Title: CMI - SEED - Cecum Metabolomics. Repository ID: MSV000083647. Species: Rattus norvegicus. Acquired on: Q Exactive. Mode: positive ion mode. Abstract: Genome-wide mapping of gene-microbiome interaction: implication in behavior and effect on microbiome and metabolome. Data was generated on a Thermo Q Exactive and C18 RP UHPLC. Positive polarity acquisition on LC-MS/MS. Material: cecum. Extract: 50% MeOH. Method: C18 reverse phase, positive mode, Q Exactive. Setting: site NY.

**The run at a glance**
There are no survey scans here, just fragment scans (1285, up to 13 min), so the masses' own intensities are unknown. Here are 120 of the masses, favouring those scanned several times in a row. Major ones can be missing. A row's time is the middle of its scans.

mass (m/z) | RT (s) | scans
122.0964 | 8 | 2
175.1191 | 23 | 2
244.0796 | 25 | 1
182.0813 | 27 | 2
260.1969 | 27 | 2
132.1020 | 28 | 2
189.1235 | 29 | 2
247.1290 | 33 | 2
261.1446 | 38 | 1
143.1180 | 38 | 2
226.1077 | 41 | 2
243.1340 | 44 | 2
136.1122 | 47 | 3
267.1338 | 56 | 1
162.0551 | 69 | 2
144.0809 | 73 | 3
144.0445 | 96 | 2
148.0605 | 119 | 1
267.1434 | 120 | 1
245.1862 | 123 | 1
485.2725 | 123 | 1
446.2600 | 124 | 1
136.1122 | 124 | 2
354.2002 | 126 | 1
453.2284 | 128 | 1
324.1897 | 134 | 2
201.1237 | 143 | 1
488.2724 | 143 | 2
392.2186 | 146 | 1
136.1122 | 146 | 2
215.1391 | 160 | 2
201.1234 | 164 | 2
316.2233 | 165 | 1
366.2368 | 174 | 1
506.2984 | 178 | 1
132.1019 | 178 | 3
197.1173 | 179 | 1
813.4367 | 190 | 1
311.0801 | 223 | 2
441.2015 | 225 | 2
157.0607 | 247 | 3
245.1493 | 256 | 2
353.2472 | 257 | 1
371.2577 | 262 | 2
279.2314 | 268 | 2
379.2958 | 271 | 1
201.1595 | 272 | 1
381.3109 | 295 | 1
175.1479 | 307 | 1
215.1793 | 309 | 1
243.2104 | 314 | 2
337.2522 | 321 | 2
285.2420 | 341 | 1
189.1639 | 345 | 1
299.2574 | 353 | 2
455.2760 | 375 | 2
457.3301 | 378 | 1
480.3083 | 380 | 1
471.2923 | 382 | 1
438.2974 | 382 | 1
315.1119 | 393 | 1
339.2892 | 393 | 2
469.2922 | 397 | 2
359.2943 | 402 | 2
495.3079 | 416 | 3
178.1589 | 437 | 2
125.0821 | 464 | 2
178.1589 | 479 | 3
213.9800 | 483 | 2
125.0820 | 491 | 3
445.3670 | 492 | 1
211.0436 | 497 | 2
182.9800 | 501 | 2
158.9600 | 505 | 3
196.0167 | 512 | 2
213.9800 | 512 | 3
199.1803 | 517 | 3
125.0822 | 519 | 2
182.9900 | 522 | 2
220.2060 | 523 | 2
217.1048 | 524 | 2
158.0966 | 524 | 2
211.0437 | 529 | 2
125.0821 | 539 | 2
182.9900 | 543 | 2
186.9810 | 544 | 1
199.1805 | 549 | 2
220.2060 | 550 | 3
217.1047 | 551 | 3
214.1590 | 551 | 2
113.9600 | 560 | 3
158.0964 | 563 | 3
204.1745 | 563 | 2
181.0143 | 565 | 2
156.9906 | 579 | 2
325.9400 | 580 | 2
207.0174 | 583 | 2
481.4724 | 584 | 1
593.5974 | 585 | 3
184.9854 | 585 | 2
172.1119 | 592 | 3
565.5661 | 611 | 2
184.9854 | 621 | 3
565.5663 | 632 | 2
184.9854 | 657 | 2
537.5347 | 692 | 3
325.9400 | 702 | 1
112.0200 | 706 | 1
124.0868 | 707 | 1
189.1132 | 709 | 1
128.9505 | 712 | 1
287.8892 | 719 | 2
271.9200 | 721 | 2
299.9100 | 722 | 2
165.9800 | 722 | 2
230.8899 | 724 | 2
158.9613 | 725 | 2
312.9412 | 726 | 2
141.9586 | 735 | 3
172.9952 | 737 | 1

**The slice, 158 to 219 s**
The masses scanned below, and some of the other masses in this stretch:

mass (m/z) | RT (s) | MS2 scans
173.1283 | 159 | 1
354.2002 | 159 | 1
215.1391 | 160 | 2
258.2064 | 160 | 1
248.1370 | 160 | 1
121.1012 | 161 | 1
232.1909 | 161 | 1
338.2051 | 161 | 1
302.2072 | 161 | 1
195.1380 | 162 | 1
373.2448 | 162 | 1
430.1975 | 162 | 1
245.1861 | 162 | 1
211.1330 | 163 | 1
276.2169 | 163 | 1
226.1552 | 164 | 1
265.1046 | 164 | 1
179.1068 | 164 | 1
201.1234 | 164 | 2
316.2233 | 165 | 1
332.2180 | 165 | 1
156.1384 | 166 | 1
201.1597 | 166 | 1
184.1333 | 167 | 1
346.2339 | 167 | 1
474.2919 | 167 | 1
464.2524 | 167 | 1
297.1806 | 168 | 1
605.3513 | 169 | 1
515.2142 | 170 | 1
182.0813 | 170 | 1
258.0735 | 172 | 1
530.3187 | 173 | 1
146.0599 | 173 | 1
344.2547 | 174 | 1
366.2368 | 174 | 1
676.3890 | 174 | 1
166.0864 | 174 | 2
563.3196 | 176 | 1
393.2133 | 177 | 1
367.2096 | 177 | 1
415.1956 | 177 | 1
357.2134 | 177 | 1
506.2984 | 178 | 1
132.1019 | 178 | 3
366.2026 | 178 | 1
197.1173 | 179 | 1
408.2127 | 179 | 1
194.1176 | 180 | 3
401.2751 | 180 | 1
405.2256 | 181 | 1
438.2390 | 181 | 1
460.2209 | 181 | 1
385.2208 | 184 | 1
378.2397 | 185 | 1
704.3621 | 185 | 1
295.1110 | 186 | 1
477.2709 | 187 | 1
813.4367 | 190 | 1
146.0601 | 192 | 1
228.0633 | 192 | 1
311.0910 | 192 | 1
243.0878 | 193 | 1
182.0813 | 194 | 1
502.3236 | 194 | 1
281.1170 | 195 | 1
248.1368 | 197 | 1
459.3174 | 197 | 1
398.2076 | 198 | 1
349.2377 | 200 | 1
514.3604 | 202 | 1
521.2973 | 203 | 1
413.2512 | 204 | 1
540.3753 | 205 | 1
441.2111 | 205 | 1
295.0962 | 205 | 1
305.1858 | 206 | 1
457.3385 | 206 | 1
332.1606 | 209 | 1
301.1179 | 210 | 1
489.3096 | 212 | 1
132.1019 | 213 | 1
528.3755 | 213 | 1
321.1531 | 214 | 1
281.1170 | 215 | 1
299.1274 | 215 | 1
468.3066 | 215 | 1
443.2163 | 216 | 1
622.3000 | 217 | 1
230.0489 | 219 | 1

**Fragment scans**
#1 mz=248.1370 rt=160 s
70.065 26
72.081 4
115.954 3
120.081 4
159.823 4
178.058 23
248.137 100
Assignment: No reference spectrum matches. Formula: undetermined. By mass alone: 120.081 C8H10N+, 72.081 C4H10N+, 70.065 C4H8N+.

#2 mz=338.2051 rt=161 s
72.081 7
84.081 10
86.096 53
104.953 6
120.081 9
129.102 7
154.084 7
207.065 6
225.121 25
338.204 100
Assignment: Likely formula C15H29N3O4 ([M+Na]+, ion C15H29N3NaO4+). Estimated probability 0.82.
Peak formulas, by exact mass:
- m/z 72.081 C4H10N+
- m/z 84.081 C5H10N+
- m/z 86.096 C5H12N+
- m/z 120.081 C8H10N+
- m/z 129.102 C6H13N2O+
- m/z 154.084 C6H13NNaO2+
- m/z 225.121 C9H18N2NaO3+
- m/z 338.204 precursor

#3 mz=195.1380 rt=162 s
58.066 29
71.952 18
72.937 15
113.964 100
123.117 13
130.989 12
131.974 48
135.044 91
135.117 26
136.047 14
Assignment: Likely formula C12H18O2 ([M+H]+, ion C12H19O2+). Much of the strong signal is not assigned to this ion.

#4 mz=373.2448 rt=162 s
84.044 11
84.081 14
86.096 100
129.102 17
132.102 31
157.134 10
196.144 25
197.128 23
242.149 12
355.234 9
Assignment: [M+H]+ of C17H32N4O5; a weak lead is Gln-Leu-Ile, CCC(C)C(NC(=O)C(CC(C)C)NC(=O)C(N)CCC(N)=O)C(=O)O or something close to it. Estimated probability 0.51. Class: Carboxylic acids and derivatives.
Peak formulas, by exact mass:
- m/z 84.044 C4H6NO+
- m/z 84.081 C5H10N+
- m/z 86.096 C5H12N+
- m/z 129.102 C6H13N2O+
- m/z 132.102 C6H14NO2+
- m/z 157.134 C8H17N2O+
- m/z 196.144 C10H18N3O+
- m/z 197.128 C10H17N2O2+
- m/z 355.234 C17H31N4O4+

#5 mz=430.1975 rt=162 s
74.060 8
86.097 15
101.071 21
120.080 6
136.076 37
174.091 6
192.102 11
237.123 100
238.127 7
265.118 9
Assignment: [M+H]+ of C22H27N3O6; probably Thr-Tyr-Phe, CC(O)C(N)C(=O)NC(Cc1ccc(O)cc1)C(=O)NC(Cc1ccccc1)C(=O)O or a near isomer. Estimated probability 0.74.
Peak formulas, by exact mass:
- m/z 74.060 C3H8NO+
- m/z 86.097 C5H12N+
- m/z 101.071 C4H9N2O+
- m/z 120.080 C8H10N+
- m/z 136.076 C8H10NO+
- m/z 174.091 C11H12NO+
- m/z 192.102 C11H14NO2+
- m/z 237.123 C12H17N2O3+
- m/z 265.118 C13H17N2O4+

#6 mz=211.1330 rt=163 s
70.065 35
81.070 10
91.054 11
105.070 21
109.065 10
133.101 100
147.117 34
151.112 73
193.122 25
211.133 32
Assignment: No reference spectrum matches. Formula: undetermined. Neutral losses: H2O to 193.122, C2H4O2 to 151.112, CH2O2 + H2O to 147.117. By mass alone: 151.112 C10H15O+, 147.117 C11H15+, 133.101 C10H13+, 109.065 C7H9O+, 105.070 C8H9+, 91.054 C7H7+, 81.070 C6H9+.

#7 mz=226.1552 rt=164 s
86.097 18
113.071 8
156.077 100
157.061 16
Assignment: Ion formula probably C11H20N3O2+. This spectrum alone may not be enough to confirm it. Estimated probability 0.64.
Ranked candidates for C11H19N3O2 [M+H]+:
- 20% CCCC(C)C1(CC)C(=N)NC(O)=NC1=O
- 80% something else
Peak formulas, by exact mass:
- m/z 86.097 C5H12N+
- m/z 113.071 C5H9N2O+
- m/z 156.077 C6H10N3O2+

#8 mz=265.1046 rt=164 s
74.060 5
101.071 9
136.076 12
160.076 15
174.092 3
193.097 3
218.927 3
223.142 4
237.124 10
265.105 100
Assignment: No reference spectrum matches. Formula: undetermined. By mass alone: 136.076 C8H10NO+, 101.071 C4H9N2O+, 74.060 C3H8NO+.

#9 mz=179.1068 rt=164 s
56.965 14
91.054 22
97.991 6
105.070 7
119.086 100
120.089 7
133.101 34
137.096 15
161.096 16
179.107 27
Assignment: Likely formula C11H14O2 ([M+H]+, ion C11H15O2+). Estimated probability 0.78.
Peak formulas, by exact mass:
- m/z 91.054 C7H7+
- m/z 105.070 C8H9+
- m/z 119.086 C9H11+
- m/z 133.101 C10H13+
- m/z 137.096 C9H13O+
- m/z 161.096 C11H13O+
- m/z 179.107 precursor

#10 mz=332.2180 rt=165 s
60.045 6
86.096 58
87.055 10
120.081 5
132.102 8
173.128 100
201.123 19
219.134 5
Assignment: Likely formula C15H29N3O5 ([M+H]+, ion C15H30N3O5+). Estimated probability 0.99. Class: Carboxylic acids and derivatives.
Ranked candidates for C15H29N3O5 [M+H]+:
- 16% Ser-Ile-Ile, CCC(C)C(NC(=O)C(NC(=O)C(N)CO)C(C)CC)C(=O)O
- 10% Ser-Ile-Leu, CCC(C)C(NC(=O)C(N)CO)C(=O)NC(CC(C)C)C(=O)O
- 4% Ser-Leu-Leu, CC(C)CC(NC(=O)C(CC(C)C)NC(=O)C(N)CO)C(=O)O
- 4% Ser-Leu-Ile, CCC(C)C(NC(=O)C(CC(C)C)NC(=O)C(N)CO)C(=O)O
- 66% something else
Peak formulas, by exact mass:
- m/z 60.045 C2H6NO+
- m/z 86.096 C5H12N+
- m/z 87.055 C3H7N2O+
- m/z 120.081 C8H10N+
- m/z 132.102 C6H14NO2+
- m/z 173.128 C8H17N2O2+
- m/z 201.123 C9H17N2O3+
- m/z 219.134 C9H19N2O4+

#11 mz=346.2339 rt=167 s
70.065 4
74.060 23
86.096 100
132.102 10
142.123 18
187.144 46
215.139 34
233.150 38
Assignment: Likely formula C16H31N3O5 ([M+H]+, ion C16H32N3O5+). Estimated probability 0.98. Class: Polypeptides.
Ranked candidates for C16H31N3O5 [M+H]+:
- 13% Thr-Ile-Ile, CCC(C)C(NC(=O)C(NC(=O)C(N)C(C)O)C(C)CC)C(=O)O
- 7% Thr-Ile-Leu, CCC(C)C(NC(=O)C(N)C(C)O)C(=O)NC(CC(C)C)C(=O)O
- 5% Thr-Leu-Ile, CCC(C)C(NC(=O)C(CC(C)C)NC(=O)C(N)C(C)O)C(=O)O
- 75% something else
Peak formulas, by exact mass:
- m/z 70.065 C4H8N+
- m/z 74.060 C3H8NO+
- m/z 86.096 C5H12N+
- m/z 132.102 C6H14NO2+
- m/z 142.123 C8H16NO+
- m/z 187.144 C9H19N2O2+
- m/z 215.139 C10H19N2O3+
- m/z 233.150 C10H21N2O4+

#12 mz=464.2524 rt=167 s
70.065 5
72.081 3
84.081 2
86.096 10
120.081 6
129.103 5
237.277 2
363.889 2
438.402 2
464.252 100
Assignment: Likely formula C25H35N3O4 ([M+Na]+, ion C25H35N3NaO4+). Estimated probability 0.89. Class: Phenols. Another ion of the same compound would help confirm this.
Peak formulas, by exact mass:
- m/z 70.065 C4H8N+
- m/z 72.081 C4H10N+
- m/z 84.081 C5H10N+
- m/z 86.096 C5H12N+
- m/z 120.081 C8H10N+
- m/z 129.103 C6H13N2O+
- m/z 464.252 precursor

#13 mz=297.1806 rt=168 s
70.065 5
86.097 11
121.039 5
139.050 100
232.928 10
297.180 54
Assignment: Ion formula probably C15H25N2O4+. Another ion of the same compound would help confirm this. Estimated probability 0.58.
Peak formulas, by exact mass:
- m/z 70.065 C4H8N+
- m/z 86.097 C5H12N+
- m/z 121.039 C6H5N2O+
- m/z 139.050 C6H7N2O2+
- m/z 297.180 precursor

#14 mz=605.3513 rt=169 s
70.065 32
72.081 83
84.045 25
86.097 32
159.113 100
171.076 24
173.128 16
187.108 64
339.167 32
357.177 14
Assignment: Likely formula C26H48N6O10 ([M+H]+, ion C26H49N6O10+). Estimated probability 0.76.
Peak formulas, by exact mass:
- m/z 70.065 C4H8N+
- m/z 72.081 C4H10N+
- m/z 84.045 C4H6NO+
- m/z 86.097 C5H12N+
- m/z 159.113 C7H15N2O2+
- m/z 171.076 C7H11N2O3+
- m/z 173.128 C8H17N2O2+
- m/z 187.108 C8H15N2O3+

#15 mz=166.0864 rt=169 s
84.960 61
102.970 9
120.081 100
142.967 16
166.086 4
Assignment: Tentatively Phenylalanine, NC(Cc1ccccc1)C(=O)O (C9H11NO2, [M+H]+). Estimated probability 0.63.
Ranked candidates for C9H11NO2 [M+H]+:
- 63% Phenylalanine, NC(Cc1ccccc1)C(=O)O
- 37% something else
Peak formulas, by exact mass:
- m/z 120.081 C8H10N+
- m/z 166.086 precursor

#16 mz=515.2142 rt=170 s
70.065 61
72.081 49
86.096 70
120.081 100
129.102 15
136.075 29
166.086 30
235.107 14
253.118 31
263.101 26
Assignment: Likely formula C25H30N4O8 ([M+H]+, ion C25H31N4O8+). Estimated probability 0.89. Class: Polypeptides.
Ranked candidates for C25H30N4O8 [M+H]+:
- 20% NC(Cc1ccccc1)C(=O)NC(CC(=O)O)C(=O)NC(CO)C(=O)NC(Cc1ccccc1)C(=O)O (in silico)
- 80% something else
Peak formulas, by exact mass:
- m/z 70.065 C4H8N+
- m/z 72.081 C4H10N+
- m/z 86.096 C5H12N+
- m/z 120.081 C8H10N+
- m/z 129.102 C6H13N2O+
- m/z 136.075 C8H10NO+
- m/z 166.086 C9H12NO2+
- m/z 235.107 C12H15N2O3+
- m/z 253.118 C12H17N2O4+

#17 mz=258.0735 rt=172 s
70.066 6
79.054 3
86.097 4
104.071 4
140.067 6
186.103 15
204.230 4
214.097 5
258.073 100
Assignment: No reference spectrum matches. Formula: undetermined. By mass alone: 86.097 C5H12N+, 79.054 C6H7+, 70.066 C4H8N+.

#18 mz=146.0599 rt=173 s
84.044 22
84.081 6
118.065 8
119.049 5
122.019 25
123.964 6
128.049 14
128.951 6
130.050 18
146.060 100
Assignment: Composition C9H8NO+; not identified further.

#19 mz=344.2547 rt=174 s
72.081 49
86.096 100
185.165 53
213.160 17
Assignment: Likely formula C17H33N3O4 ([M+H]+, ion C17H34N3O4+). Estimated probability 0.99. Class: Polypeptides.
Ranked candidates for C17H33N3O4 [M+H]+:
- 6% Val-Ile-Ile, CCC(C)C(NC(=O)C(NC(=O)C(N)C(C)C)C(C)CC)C(=O)O
- 4% Val-Ile-Leu, CCC(C)C(NC(=O)C(N)C(C)C)C(=O)NC(CC(C)C)C(=O)O
- 3% Val-Leu-Ile, CCC(C)C(NC(=O)C(CC(C)C)NC(=O)C(N)C(C)C)C(=O)O
- 87% something else
Peak formulas, by exact mass:
- m/z 72.081 C4H10N+
- m/z 86.096 C5H12N+
- m/z 185.165 C10H21N2O+
- m/z 213.160 C11H21N2O2+

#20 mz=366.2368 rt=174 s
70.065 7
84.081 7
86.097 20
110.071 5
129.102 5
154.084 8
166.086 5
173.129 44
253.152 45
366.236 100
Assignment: Appears at about the same time as scan 19, and together they fit one molecule, C17H33N3O4, as [M+H]+ there and [M+Na]+ here. That would make the ion C17H33N3NaO4+.
Peak formulas, by exact mass:
- m/z 70.065 C4H8N+
- m/z 84.081 C5H10N+
- m/z 86.097 C5H12N+
- m/z 110.071 C5H8N3+
- m/z 129.102 C6H13N2O+
- m/z 154.084 C6H13NNaO2+
- m/z 166.086 C9H12NO2+
- m/z 173.129 C8H17N2O2+
- m/z 253.152 C11H22N2NaO3+
- m/z 366.236 precursor

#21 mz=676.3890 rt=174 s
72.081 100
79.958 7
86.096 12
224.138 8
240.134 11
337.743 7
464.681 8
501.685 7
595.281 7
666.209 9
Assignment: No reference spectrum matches. Formula: undetermined. By mass alone: 86.096 C5H12N+, 72.081 C4H10N+.

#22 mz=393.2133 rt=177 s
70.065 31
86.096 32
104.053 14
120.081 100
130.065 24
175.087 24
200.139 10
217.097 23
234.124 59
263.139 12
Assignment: [M+H]+ of C19H28N4O5; a weak lead is Asn-Phe-Leu, CC(C)CC(NC(=O)C(Cc1ccccc1)NC(=O)C(N)CC(N)=O)C(=O)O or something close to it. Estimated probability 0.52. Class: Polypeptides.
Ranked candidates for C19H28N4O5 [M+H]+:
- 32% Asn-Phe-Leu, CC(C)CC(NC(=O)C(Cc1ccccc1)NC(=O)C(N)CC(N)=O)C(=O)O
- 9% Asn-Phe-Ile, CCC(C)C(NC(=O)C(Cc1ccccc1)NC(=O)C(N)CC(N)=O)C(=O)O
- 59% something else
Peak formulas, by exact mass:
- m/z 70.065 C4H8N+
- m/z 86.096 C5H12N+
- m/z 120.081 C8H10N+
- m/z 130.065 C9H8N+
- m/z 175.087 C10H11N2O+
- m/z 200.139 C9H18N3O2+
- m/z 217.097 C12H13N2O2+
- m/z 234.124 C12H16N3O2+
- m/z 263.139 C14H19N2O3+

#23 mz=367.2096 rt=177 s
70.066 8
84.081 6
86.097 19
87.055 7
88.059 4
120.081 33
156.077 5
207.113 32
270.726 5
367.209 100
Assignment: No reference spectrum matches. Formula: undetermined. By mass alone: 156.077 C6H10N3O2+, 120.081 C8H10N+, 87.055 C3H7N2O+, 86.097 C5H12N+, 84.081 C5H10N+, 70.066 C4H8N+.

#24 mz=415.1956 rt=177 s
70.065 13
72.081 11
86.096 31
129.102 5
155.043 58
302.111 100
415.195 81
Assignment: Comes out with scan 22, and the two masses fit one molecule, C19H28N4O5, as [M+H]+ there and [M+Na]+ here. That would make the ion C19H28N4NaO5+.
Peak formulas, by exact mass:
- m/z 70.065 C4H8N+
- m/z 72.081 C4H10N+
- m/z 86.096 C5H12N+
- m/z 129.102 C6H13N2O+
- m/z 155.043 C4H8N2NaO3+
- m/z 302.111 C13H17N3NaO4+
- m/z 415.195 precursor

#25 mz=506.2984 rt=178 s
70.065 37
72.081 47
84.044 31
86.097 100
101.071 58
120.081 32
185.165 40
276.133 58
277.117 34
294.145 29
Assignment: Likely formula C25H39N5O6 ([M+H]+, ion C25H40N5O6+). Estimated probability 0.98. Class: Polypeptides.
Ranked candidates for C25H39N5O6 [M+H]+:
- 20% CCC(C)C(N)C(=O)NC(C(=O)NC(CCC(N)=O)C(=O)NC(Cc1ccccc1)C(=O)O)C(C)C (in silico)
- 80% something else
Peak formulas, by exact mass:
- m/z 70.065 C4H8N+
- m/z 72.081 C4H10N+
- m/z 84.044 C4H6NO+
- m/z 86.097 C5H12N+
- m/z 101.071 C4H9N2O+
- m/z 120.081 C8H10N+
- m/z 185.165 C10H21N2O+
- m/z 276.133 C14H18N3O3+
- m/z 294.145 C14H20N3O4+

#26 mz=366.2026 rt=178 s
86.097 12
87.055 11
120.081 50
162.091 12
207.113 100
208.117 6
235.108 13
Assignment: Likely formula C18H27N3O5 ([M+H]+, ion C18H28N3O5+). Estimated probability 1.00. Class: Polypeptides.
Ranked candidates for C18H27N3O5 [M+H]+:
- 20% Ser-Phe-Leu, CC(C)CC(NC(=O)C(Cc1ccccc1)NC(=O)C(N)CO)C(=O)O
- 14% Ser-Phe-Ile, CCC(C)C(NC(=O)C(Cc1ccccc1)NC(=O)C(N)CO)C(=O)O
- 66% something else
Peak formulas, by exact mass:
- m/z 86.097 C5H12N+
- m/z 87.055 C3H7N2O+
- m/z 120.081 C8H10N+
- m/z 162.091 C10H12NO+
- m/z 207.113 C11H15N2O2+
- m/z 235.108 C12H15N2O3+

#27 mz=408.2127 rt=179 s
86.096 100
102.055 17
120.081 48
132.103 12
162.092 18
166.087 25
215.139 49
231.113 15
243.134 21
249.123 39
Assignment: Likely formula C20H29N3O6 ([M+H]+, ion C20H30N3O6+). Estimated probability 0.99. Class: Polypeptides.
Ranked candidates for C20H29N3O6 [M+H]+:
- 10% Glu-Phe-Ile, CCC(C)C(NC(=O)C(Cc1ccccc1)NC(=O)C(N)CCC(=O)O)C(=O)O
- 7% Glu-Ile-Phe, CCC(C)C(NC(=O)C(N)CCC(=O)O)C(=O)NC(Cc1ccccc1)C(=O)O
- 83% something else
Peak formulas, by exact mass:
- m/z 86.096 C5H12N+
- m/z 102.055 C4H8NO2+
- m/z 120.081 C8H10N+
- m/z 132.103 C6H14NO2+
- m/z 162.092 C10H12NO+
- m/z 166.087 C9H12NO2+
- m/z 215.139 C10H19N2O3+
- m/z 231.113 C13H15N2O2+
- m/z 243.134 C11H19N2O4+
- m/z 249.123 C13H17N2O3+

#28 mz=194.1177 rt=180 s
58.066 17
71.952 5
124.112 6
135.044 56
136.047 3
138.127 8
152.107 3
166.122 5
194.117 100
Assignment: Tentatively (4-carboxyphenyl)methyl-trimethylazanium, C[N+](C)(C)Cc1ccc(C(=O)O)cc1 (C11H16NO2, [M]+). Estimated probability 0.55.
Ranked candidates for C11H16NO2 [M]+:
- 55% (4-carboxyphenyl)methyl-trimethylazanium, C[N+](C)(C)Cc1ccc(C(=O)O)cc1
- 6% (3-carboxyphenyl)methyl-trimethylazanium, C[N+](C)(C)Cc1cccc(C(=O)O)c1
- 39% something else
Peak formulas, by exact mass:
- m/z 58.066 C3H8N+
- m/z 124.112 C8H14N+
- m/z 135.044 C8H7O2+
- m/z 138.127 C9H16N+
- m/z 152.107 C9H14NO+
- m/z 166.122 C10H16NO+
- m/z 194.117 precursor

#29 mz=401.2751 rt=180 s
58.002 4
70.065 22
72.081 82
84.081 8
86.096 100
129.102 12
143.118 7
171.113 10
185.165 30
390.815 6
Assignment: Likely formula C19H36N4O5 ([M+H]+, ion C19H37N4O5+). Estimated probability 0.96. Class: Polypeptides.
Peak formulas, by exact mass:
- m/z 70.065 C4H8N+
- m/z 72.081 C4H10N+
- m/z 84.081 C5H10N+
- m/z 86.096 C5H12N+
- m/z 129.102 C6H13N2O+
- m/z 143.118 C7H15N2O+
- m/z 171.113 C8H15N2O2+
- m/z 185.165 C10H21N2O+

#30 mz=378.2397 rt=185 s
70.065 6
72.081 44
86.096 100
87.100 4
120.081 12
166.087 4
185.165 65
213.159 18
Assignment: Likely formula C20H31N3O4 ([M+H]+, ion C20H32N3O4+). Estimated probability 0.99. Class: Polypeptides.
Ranked candidates for C20H31N3O4 [M+H]+:
- 44% Ile-Val-Phe, CCC(C)C(N)C(=O)NC(C(=O)NC(Cc1ccccc1)C(=O)O)C(C)C
- 4% Leu-Val-Phe, CC(C)CC(N)C(=O)NC(C(=O)NC(Cc1ccccc1)C(=O)O)C(C)C
- 3% Val-Ile-Phe, CCC(C)C(NC(=O)C(N)C(C)C)C(=O)NC(Cc1ccccc1)C(=O)O
- 49% something else
Peak formulas, by exact mass:
- m/z 70.065 C4H8N+
- m/z 72.081 C4H10N+
- m/z 86.096 C5H12N+
- m/z 120.081 C8H10N+
- m/z 166.087 C9H12NO2+
- m/z 185.165 C10H21N2O+
- m/z 213.159 C11H21N2O2+

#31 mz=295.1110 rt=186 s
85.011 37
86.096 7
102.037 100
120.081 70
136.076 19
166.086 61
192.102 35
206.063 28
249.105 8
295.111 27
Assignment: Likely formula C14H18N2O3S ([M+H]+, ion C14H19N2O3S+). Estimated probability 0.95. Class: Carboxylic acids and derivatives.
Peak formulas, by exact mass:
- m/z 85.011 C4H5S+
- m/z 86.096 C5H12N+
- m/z 102.037 C4H8NS+
- m/z 120.081 C8H10N+
- m/z 136.076 C8H10NO+
- m/z 166.086 C9H12NO2+
- m/z 192.102 C11H14NO2+
- m/z 206.063 C11H12NOS+
- m/z 249.105 C13H17N2OS+
- m/z 295.111 precursor

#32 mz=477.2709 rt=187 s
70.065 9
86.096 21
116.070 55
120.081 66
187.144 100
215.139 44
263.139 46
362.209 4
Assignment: Likely formula C24H36N4O6 ([M+H]+, ion C24H37N4O6+). Estimated probability 0.98. Class: Polypeptides.
Ranked candidates for C24H36N4O6 [M+H]+:
- 19% CCC(C)C(NC(=O)C(N)C(C)O)C(=O)NC(Cc1ccccc1)C(=O)N1CCCC1C(=O)O (in silico)
- 3% CC(C)CC(NC(=O)C(N)C(C)O)C(=O)NC(Cc1ccccc1)C(=O)N1CCCC1C(=O)O (in silico)
- 78% something else
Peak formulas, by exact mass:
- m/z 70.065 C4H8N+
- m/z 86.096 C5H12N+
- m/z 116.070 C5H10NO2+
- m/z 120.081 C8H10N+
- m/z 187.144 C9H19N2O2+
- m/z 215.139 C10H19N2O3+
- m/z 263.139 C14H19N2O3+

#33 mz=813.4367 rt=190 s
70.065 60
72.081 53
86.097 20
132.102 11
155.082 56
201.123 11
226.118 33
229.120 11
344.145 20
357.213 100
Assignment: Ion formula probably C36H61N8O13+. Estimated probability 0.59.
Peak formulas, by exact mass:
- m/z 70.065 C4H8N+
- m/z 72.081 C4H10N+
- m/z 86.097 C5H12N+
- m/z 132.102 C6H14NO2+
- m/z 155.082 C7H11N2O2+
- m/z 201.123 C9H17N2O3+
- m/z 226.118 C10H16N3O3+
- m/z 229.120 C11H13N6+

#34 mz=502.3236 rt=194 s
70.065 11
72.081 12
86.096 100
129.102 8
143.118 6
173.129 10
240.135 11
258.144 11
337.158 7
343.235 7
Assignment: Likely formula C23H43N5O7 ([M+H]+, ion C23H44N5O7+). Estimated probability 0.94.
Peak formulas, by exact mass:
- m/z 70.065 C4H8N+
- m/z 72.081 C4H10N+
- m/z 86.096 C5H12N+
- m/z 129.102 C6H13N2O+
- m/z 143.118 C7H15N2O+
- m/z 173.129 C8H17N2O2+
- m/z 240.135 C11H18N3O3+
- m/z 258.144 C11H20N3O4+

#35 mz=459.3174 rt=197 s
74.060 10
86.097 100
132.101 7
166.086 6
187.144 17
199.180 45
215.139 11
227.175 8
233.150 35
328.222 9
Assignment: Likely formula C22H42N4O6 ([M+H]+, ion C22H43N4O6+). Estimated probability 0.99. Class: Polypeptides.
Peak formulas, by exact mass:
- m/z 74.060 C3H8NO+
- m/z 86.097 C5H12N+
- m/z 132.101 C6H14NO2+
- m/z 166.086 C9H12NO2+
- m/z 187.144 C9H19N2O2+
- m/z 199.180 C11H23N2O+
- m/z 215.139 C10H19N2O3+
- m/z 227.175 C12H23N2O2+
- m/z 233.150 C10H21N2O4+
- m/z 328.222 C16H30N3O4+

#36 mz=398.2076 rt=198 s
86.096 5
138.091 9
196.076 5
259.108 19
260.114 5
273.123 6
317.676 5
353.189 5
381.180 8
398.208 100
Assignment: Ion formula probably C22H28N3O4+. Estimated probability 0.76.
Peak formulas, by exact mass:
- m/z 86.096 C5H12N+
- m/z 138.091 C8H12NO+
- m/z 196.076 C13H10NO+
- m/z 259.108 C14H15N2O3+
- m/z 273.123 C15H17N2O3+
- m/z 381.180 C22H25N2O4+
- m/z 398.208 precursor

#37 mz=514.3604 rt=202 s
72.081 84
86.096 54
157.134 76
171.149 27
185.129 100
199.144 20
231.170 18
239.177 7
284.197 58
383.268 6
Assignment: Likely formula C25H47N5O6 ([M+H]+, ion C25H48N5O6+). Estimated probability 0.99.
Peak formulas, by exact mass:
- m/z 72.081 C4H10N+
- m/z 86.096 C5H12N+
- m/z 157.134 C8H17N2O+
- m/z 171.149 C9H19N2O+
- m/z 185.129 C9H17N2O2+
- m/z 199.144 C10H19N2O2+
- m/z 231.170 C11H23N2O3+
- m/z 284.197 C14H26N3O3+

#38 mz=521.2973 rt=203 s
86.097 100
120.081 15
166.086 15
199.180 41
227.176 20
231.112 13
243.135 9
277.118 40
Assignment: Likely formula C26H40N4O7 ([M+H]+, ion C26H41N4O7+). Estimated probability 0.99.
Ranked candidates for C26H40N4O7 [M+H]+:
- 11% CCC(C)C(N)C(=O)NC(C(=O)NC(CCC(=O)O)C(=O)NC(Cc1ccccc1)C(=O)O)C(C)CC (in silico)
- 4% CCC(C)C(N)C(=O)NC(CC(C)C)C(=O)NC(CCC(=O)O)C(=O)NC(Cc1ccccc1)C(=O)O (in silico)
- 4% CCC(C)C(NC(=O)C(N)CC(C)C)C(=O)NC(CCC(=O)O)C(=O)NC(Cc1ccccc1)C(=O)O (in silico)
- 81% something else
Peak formulas, by exact mass:
- m/z 86.097 C5H12N+
- m/z 120.081 C8H10N+
- m/z 166.086 C9H12NO2+
- m/z 199.180 C11H23N2O+
- m/z 227.176 C12H23N2O2+
- m/z 231.112 C13H15N2O2+
- m/z 243.135 C11H19N2O4+
- m/z 277.118 C14H17N2O4+

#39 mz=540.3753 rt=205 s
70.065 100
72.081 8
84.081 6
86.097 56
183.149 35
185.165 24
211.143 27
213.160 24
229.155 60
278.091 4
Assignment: Likely formula C27H49N5O6 ([M+H]+, ion C27H50N5O6+). Estimated probability 0.95.
Peak formulas, by exact mass:
- m/z 70.065 C4H8N+
- m/z 72.081 C4H10N+
- m/z 84.081 C5H10N+
- m/z 86.097 C5H12N+
- m/z 183.149 C10H19N2O+
- m/z 185.165 C10H21N2O+
- m/z 211.143 C9H17N5O+•
- m/z 213.160 C11H21N2O2+
- m/z 229.155 C11H21N2O3+
- m/z 278.091 C16H12N3O2+

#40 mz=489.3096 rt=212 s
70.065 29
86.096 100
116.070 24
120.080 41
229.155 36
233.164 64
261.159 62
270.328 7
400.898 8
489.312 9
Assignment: Likely formula C26H40N4O5 ([M+H]+, ion C26H41N4O5+). Estimated probability 0.98. Class: Polypeptides.
Ranked candidates for C26H40N4O5 [M+H]+:
- 9% CCC(C)C(N)C(=O)NC(Cc1ccccc1)C(=O)NC(C(=O)N1CCCC1C(=O)O)C(C)CC (in silico)
- 3% CCC(C)C(N)C(=O)NC(Cc1ccccc1)C(=O)NC(CC(C)C)C(=O)N1CCCC1C(=O)O (in silico)
- 3% CCC(C)C(NC(=O)C(Cc1ccccc1)NC(=O)C(N)CC(C)C)C(=O)N1CCCC1C(=O)O (in silico)
- 85% something else
Peak formulas, by exact mass:
- m/z 70.065 C4H8N+
- m/z 86.096 C5H12N+
- m/z 116.070 C5H10NO2+
- m/z 120.080 C8H10N+
- m/z 229.155 C11H21N2O3+
- m/z 233.164 C14H21N2O+
- m/z 261.159 C15H21N2O2+
- m/z 489.312 precursor

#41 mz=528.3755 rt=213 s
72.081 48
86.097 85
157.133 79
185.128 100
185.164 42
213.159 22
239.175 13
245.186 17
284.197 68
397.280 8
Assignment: Likely formula C26H49N5O6 ([M+H]+, ion C26H50N5O6+). Estimated probability 1.00. Class: Carboxylic acids and derivatives.
Peak formulas, by exact mass:
- m/z 72.081 C4H10N+
- m/z 86.097 C5H12N+
- m/z 157.133 C8H17N2O+
- m/z 185.128 C9H17N2O2+
- m/z 185.164 C10H21N2O+
- m/z 213.159 C11H21N2O2+
- m/z 239.175 C13H23N2O2+
- m/z 245.186 C12H25N2O3+
- m/z 284.197 C14H26N3O3+
- m/z 397.280 C20H37N4O4+

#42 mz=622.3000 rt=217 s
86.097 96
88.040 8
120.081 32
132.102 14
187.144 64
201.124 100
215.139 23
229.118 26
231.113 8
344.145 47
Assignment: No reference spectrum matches. Formula: undetermined. By mass alone: 132.102 C6H14NO2+, 120.081 C8H10N+, 88.040 C3H6NO2+, 86.097 C5H12N+.

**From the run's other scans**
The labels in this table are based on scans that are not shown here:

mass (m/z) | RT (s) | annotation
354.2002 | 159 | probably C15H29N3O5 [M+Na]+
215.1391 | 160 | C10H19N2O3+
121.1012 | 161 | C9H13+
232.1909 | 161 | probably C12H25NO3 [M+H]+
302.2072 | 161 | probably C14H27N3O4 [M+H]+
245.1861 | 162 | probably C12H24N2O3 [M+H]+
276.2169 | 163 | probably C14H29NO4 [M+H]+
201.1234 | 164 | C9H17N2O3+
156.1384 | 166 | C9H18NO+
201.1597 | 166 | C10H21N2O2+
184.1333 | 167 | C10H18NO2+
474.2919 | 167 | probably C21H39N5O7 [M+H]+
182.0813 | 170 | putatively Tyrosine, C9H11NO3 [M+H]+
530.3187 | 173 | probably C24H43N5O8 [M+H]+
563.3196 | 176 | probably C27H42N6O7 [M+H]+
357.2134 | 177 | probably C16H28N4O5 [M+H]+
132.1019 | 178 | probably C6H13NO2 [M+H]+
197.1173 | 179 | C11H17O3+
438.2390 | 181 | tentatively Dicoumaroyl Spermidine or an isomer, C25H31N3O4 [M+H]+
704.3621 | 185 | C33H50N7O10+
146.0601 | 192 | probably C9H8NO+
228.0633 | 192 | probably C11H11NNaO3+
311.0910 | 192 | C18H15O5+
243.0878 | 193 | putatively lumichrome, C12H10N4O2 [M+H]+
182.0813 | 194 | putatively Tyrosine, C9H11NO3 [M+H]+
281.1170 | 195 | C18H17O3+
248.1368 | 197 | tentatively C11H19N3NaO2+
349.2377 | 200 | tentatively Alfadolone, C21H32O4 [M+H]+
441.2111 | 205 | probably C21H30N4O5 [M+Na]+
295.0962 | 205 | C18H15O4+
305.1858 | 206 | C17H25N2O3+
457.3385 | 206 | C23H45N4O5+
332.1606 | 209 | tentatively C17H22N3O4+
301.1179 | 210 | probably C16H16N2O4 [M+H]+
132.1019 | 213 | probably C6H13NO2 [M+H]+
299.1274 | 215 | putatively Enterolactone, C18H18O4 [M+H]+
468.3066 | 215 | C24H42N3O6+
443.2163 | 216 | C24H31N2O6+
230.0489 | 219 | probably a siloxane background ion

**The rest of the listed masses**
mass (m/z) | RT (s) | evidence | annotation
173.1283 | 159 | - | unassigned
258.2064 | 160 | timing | probably [M+H-H2O]+ of the molecule that gives 276.2169 (C14H29NO4)
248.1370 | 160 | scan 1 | unassigned
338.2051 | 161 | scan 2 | probably C15H29N3O4 [M+Na]+
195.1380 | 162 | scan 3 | probably C12H18O2 [M+H]+ (the spectrum may be mixed)
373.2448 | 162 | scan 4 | tentatively Gln-Leu-Ile or an isomer, C17H32N4O5 [M+H]+
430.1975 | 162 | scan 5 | likely Thr-Tyr-Phe or an isomer, C22H27N3O6 [M+H]+
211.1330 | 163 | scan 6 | unassigned
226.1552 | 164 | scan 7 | tentatively C11H20N3O2+
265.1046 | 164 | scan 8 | unassigned
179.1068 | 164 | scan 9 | probably C11H14O2 [M+H]+
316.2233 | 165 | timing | probably [M+H]+ of the molecule that gives 338.2051 (C15H29N3O4)
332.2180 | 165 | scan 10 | probably C15H29N3O5 [M+H]+
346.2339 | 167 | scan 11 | probably C16H31N3O5 [M+H]+
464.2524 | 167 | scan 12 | probably C25H35N3O4 [M+Na]+
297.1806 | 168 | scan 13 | tentatively C15H25N2O4+
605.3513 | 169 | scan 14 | probably C26H48N6O10 [M+H]+
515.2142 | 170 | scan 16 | probably C25H30N4O8 [M+H]+
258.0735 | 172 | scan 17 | unassigned
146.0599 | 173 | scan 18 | probably C9H8NO+
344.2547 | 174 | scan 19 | probably C17H33N3O4 [M+H]+
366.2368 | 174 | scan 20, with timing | probably [M+Na]+ of the molecule that gives 344.2547 (C17H33N3O4)
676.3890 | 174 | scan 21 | unassigned
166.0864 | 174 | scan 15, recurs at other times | tentatively Phenylalanine, C9H11NO2 [M+H]+ (perhaps background, or a peak's tail)
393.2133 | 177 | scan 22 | tentatively Asn-Phe-Leu or an isomer, C19H28N4O5 [M+H]+
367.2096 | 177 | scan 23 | unassigned
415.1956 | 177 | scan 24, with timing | probably [M+Na]+ of the molecule that gives 393.2133 (tentatively Asn-Phe-Leu or an isomer)
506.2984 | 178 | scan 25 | probably C25H39N5O6 [M+H]+
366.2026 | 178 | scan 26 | probably C18H27N3O5 [M+H]+
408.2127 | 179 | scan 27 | probably C20H29N3O6 [M+H]+
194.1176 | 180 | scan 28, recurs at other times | tentatively (4-carboxyphenyl)methyl-trimethylazanium, C11H16NO2 [M]+, usually a lab contaminant (perhaps background, or a peak's tail)
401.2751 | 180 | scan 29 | probably C19H36N4O5 [M+H]+
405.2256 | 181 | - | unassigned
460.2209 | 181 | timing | probably [M+Na]+ of the molecule that gives 438.2390 (tentatively Dicoumaroyl Spermidine or an isomer)
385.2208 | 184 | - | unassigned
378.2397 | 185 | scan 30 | probably C20H31N3O4 [M+H]+
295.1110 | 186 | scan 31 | probably C14H18N2O3S [M+H]+
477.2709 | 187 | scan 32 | probably C24H36N4O6 [M+H]+
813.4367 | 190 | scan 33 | tentatively C36H61N8O13+
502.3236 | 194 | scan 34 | probably C23H43N5O7 [M+H]+
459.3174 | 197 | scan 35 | probably C22H42N4O6 [M+H]+
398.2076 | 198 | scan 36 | tentatively C22H28N3O4+
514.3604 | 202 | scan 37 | probably C25H47N5O6 [M+H]+
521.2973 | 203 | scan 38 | probably C26H40N4O7 [M+H]+
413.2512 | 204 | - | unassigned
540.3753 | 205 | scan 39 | probably C27H49N5O6 [M+H]+
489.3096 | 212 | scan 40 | probably C26H40N4O5 [M+H]+
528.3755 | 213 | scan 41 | probably C26H49N5O6 [M+H]+
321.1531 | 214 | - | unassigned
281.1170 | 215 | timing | probably [M+H-H2O]+ of the molecule that gives 299.1274 (putatively Enterolactone)
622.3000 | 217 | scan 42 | unassigned

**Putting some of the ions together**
- At 161 s, 2 masses probably come from one molecule, C15H29N3O4: 338.2051 [M+Na]+ and 316.2233 [M+H]+.
- At 163 s, 2 masses probably come from one molecule, C14H29NO4: 276.2169 [M+H]+ and 258.2064 [M+H-H2O]+.
- At 174 s, 2 masses probably come from one molecule, C17H33N3O4: 344.2547 [M+H]+ and 366.2368 [M+Na]+.
- At 177 s, 2 masses probably come from one molecule, tentatively Asn-Phe-Leu or an isomer (C19H28N4O5): 393.2133 [M+H]+ and 415.1956 [M+Na]+.
- At 181 s, 2 masses probably come from one molecule, tentatively Dicoumaroyl Spermidine or an isomer (C25H31N3O4): 438.2390 [M+H]+ and 460.2209 [M+Na]+.
- At 215 s, 2 masses probably come from one molecule, putatively Enterolactone (C18H18O4): 299.1274 [M+H]+ and 281.1170 [M+H-H2O]+.